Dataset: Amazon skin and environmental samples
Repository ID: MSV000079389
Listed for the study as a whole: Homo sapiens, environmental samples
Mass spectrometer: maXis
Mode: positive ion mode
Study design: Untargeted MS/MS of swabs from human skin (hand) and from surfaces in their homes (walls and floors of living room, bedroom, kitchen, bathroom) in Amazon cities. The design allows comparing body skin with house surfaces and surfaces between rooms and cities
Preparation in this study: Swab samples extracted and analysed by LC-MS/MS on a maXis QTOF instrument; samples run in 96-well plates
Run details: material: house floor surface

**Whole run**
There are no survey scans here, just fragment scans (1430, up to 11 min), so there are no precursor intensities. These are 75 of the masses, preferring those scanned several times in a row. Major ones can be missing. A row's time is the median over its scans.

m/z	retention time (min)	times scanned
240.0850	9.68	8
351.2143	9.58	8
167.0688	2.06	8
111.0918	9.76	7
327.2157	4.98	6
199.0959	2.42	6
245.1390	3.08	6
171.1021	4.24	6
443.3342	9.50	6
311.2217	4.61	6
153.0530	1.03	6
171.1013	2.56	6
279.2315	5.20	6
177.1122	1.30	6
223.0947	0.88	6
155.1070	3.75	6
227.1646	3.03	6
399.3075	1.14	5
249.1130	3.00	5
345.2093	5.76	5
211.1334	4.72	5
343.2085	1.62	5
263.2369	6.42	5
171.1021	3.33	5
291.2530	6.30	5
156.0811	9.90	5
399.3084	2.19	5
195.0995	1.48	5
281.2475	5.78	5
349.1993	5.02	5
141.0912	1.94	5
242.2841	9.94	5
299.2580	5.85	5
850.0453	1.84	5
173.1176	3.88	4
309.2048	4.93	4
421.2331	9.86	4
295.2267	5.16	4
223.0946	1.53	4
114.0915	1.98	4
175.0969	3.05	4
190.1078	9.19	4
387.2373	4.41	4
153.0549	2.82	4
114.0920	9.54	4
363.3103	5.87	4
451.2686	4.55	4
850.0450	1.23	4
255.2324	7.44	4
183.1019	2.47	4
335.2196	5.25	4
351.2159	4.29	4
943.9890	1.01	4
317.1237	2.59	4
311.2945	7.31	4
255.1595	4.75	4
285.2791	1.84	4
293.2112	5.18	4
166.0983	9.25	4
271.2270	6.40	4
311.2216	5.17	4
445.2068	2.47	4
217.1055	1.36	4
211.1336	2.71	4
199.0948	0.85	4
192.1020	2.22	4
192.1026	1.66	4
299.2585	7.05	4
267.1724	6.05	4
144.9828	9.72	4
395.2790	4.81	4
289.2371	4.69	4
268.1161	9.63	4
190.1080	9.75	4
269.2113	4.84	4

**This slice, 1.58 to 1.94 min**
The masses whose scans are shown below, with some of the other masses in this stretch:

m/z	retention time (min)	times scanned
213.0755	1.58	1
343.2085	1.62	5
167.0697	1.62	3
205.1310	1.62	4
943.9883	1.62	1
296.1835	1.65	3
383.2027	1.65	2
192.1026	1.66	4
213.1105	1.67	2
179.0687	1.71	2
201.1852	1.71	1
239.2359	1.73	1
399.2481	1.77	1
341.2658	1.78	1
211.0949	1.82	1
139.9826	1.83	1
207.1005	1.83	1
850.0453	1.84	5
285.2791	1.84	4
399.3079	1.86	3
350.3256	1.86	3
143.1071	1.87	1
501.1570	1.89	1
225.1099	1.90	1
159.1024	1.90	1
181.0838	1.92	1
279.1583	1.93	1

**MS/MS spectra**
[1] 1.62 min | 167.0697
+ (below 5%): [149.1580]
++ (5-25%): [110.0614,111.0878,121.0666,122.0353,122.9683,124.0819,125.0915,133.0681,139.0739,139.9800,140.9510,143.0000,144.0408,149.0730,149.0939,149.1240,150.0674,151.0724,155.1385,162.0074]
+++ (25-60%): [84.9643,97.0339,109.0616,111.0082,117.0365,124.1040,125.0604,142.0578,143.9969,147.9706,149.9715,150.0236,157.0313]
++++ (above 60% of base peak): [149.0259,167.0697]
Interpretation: Precursor loses CO to 139.0739. Best ion formula, uncertain: C9H11O3+. This scan alone may not settle the call. Much of the strong signal is not assigned to this ion.

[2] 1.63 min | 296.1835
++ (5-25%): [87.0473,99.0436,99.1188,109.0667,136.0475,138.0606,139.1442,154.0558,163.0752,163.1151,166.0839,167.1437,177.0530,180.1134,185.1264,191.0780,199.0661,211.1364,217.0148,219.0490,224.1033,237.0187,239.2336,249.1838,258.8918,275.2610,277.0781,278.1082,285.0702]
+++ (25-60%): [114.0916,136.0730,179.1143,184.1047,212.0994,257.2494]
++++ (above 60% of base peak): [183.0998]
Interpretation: Fragments with one fitting formula: 167.1437 C11H19O+. No formula scored well. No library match.

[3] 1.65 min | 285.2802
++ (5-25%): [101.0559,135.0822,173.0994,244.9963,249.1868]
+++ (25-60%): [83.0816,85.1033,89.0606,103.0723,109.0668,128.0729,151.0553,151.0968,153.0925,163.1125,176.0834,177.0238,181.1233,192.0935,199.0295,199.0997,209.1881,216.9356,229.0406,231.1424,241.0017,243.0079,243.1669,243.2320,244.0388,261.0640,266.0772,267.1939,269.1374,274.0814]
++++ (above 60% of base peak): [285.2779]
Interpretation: Precursor loses C3H6 to 243.2320. Best ion formula, uncertain: C18H37O2+. Much of the strong signal is not assigned to this ion.

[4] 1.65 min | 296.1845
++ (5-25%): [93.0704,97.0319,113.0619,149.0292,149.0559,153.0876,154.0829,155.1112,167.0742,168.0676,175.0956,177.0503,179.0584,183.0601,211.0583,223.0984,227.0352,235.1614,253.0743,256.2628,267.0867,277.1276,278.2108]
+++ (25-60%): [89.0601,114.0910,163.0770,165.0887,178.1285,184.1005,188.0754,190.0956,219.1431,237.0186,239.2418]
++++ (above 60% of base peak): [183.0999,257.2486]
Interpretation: Fragments with one fitting formula: 93.0704 C7H9+, 89.0601 C4H9O2+. Often a marker: 89.0601 (polyethylene glycol unit); isomers are possible. No formula scored well. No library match.

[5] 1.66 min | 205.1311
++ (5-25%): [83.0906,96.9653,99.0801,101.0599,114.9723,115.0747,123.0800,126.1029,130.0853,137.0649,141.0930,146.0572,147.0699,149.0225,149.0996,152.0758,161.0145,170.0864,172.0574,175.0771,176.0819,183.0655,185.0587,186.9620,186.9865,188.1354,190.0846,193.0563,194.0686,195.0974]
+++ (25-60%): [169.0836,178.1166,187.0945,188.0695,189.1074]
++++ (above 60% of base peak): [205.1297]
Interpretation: Precursor loses C3H9N to 146.0572. No formula scored well. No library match.

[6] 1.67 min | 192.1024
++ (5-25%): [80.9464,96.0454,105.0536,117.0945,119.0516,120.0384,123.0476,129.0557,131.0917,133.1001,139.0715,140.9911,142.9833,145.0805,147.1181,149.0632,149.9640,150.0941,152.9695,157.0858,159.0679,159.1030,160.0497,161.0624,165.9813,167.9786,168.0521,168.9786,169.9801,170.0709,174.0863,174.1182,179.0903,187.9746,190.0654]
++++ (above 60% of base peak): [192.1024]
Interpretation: Best ion formula, uncertain: C11H14NO2+. Much of the strong signal is not assigned to this ion.

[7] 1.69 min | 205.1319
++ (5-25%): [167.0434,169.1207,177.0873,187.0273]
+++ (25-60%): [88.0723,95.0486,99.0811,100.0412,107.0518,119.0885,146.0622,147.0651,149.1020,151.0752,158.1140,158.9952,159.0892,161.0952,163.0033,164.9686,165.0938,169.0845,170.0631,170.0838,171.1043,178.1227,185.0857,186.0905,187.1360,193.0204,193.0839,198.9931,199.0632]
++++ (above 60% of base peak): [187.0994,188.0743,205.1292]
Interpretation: Precursor loses C2H6O to 159.0892. Fragments with one fitting formula: 99.0811 C6H11O+. No formula scored well. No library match.

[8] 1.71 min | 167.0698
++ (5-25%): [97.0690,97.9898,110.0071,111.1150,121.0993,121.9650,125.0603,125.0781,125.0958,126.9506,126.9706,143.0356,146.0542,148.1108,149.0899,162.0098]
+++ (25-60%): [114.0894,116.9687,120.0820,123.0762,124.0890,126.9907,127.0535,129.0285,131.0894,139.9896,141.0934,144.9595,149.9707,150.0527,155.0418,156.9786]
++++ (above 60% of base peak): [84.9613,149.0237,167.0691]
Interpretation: Fragments with one fitting formula: 125.0603 C7H9O2+. No formula scored well. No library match.

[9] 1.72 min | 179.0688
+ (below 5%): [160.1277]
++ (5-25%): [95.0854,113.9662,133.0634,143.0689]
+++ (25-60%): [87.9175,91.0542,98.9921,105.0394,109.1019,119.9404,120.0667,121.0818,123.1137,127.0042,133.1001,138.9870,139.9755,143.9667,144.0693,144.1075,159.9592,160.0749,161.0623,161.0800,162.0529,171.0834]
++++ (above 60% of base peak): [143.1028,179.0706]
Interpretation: Precursor loses CH2O2 to 133.0634. Fragments with one fitting formula: 95.0854 C7H11+, 91.0542 C7H7+. Often a marker: 91.0542 (benzyl or tropylium); isomers are possible. No formula scored well. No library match.

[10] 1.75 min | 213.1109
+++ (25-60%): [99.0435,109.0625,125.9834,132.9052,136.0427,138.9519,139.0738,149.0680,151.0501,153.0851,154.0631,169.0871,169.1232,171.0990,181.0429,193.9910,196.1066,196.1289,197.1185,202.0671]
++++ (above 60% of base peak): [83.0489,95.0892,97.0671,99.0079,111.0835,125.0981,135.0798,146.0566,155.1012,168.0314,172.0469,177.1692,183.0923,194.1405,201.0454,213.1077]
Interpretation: Precursor loses C2H2O to 171.0990. Fragments with one fitting formula: 99.0079 C4H3O3+. No formula scored well. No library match.

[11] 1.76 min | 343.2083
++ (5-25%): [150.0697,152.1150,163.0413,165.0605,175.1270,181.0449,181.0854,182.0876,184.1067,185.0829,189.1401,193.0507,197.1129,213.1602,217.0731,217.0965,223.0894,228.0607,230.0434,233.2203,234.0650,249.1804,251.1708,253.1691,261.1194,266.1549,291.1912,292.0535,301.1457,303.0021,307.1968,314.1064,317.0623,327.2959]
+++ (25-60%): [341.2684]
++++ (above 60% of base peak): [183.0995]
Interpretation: Best ion formula, uncertain: C16H32NaO6+. This scan alone may not settle the call. Much of the strong signal is not assigned to this ion.

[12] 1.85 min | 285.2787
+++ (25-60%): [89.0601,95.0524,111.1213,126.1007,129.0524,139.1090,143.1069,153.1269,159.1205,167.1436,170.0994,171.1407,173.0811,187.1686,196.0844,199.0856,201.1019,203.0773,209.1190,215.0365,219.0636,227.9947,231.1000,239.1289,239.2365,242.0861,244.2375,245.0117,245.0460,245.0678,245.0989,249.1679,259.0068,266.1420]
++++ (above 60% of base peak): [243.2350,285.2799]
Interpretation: Precursor loses C2H6O to 239.2365. Fragment formulas: 239.2365 C16H31O+, 187.1686 C11H23O2+, 153.1269 C10H17O+, 143.1069 C8H15O2+. Best ion formula, uncertain: C18H37O2+. Much of the strong signal is not assigned to this ion.

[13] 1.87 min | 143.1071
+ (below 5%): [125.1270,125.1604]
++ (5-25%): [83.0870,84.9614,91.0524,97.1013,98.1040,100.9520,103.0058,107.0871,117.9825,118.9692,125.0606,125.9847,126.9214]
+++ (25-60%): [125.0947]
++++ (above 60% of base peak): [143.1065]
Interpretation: Precursor loses CH2O2 to 97.1013. Composition C8H15O2+; not identified further. This scan alone may not settle the call.

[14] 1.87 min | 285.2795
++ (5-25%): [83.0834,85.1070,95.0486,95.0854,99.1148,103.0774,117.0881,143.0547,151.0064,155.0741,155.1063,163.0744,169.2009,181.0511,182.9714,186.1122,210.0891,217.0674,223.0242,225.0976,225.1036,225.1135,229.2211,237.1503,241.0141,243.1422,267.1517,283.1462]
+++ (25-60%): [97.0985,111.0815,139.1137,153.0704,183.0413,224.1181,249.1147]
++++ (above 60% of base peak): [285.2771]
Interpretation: Fragment formulas: 111.0815 C7H11O+, 95.0854 C7H11+. Best ion formula, uncertain: C18H37O2+. Much of the strong signal is not assigned to this ion.

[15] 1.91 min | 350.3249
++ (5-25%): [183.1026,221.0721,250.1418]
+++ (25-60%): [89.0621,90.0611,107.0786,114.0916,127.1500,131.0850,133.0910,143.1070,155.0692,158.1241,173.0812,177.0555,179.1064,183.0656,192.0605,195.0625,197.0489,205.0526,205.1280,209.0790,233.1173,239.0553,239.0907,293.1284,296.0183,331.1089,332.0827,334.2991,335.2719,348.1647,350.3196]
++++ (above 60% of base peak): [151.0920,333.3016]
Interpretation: Fragments with one fitting formula: 143.1070 C8H15O2+, 131.0850 C10H11+. No formula scored well. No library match.

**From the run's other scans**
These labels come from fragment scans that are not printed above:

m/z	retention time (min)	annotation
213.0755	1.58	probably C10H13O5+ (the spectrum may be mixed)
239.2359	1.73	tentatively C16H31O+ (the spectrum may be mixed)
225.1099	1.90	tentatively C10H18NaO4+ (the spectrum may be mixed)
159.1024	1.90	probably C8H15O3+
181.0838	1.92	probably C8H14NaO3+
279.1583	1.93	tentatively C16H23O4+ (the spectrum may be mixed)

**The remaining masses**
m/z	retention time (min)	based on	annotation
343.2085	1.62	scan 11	tentatively C16H32NaO6+ (the spectrum may be mixed)
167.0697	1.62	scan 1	tentatively C9H11O3+ (the spectrum may be mixed)
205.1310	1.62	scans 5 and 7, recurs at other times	unassigned (perhaps background, or a peak's tail)
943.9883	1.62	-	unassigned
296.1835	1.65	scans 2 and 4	unassigned
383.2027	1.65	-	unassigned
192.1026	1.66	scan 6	tentatively C11H14NO2+ (the spectrum may be mixed)
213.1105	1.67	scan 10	unassigned
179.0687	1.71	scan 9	unassigned
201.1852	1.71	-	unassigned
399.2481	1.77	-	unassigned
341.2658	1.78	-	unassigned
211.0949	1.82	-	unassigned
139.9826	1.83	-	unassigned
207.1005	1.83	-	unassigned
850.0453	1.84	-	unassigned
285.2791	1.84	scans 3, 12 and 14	tentatively C18H37O2+ (the spectrum may be mixed)
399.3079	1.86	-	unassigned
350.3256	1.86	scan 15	unassigned
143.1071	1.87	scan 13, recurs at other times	probably C8H15O2+ (perhaps background, or a peak's tail)
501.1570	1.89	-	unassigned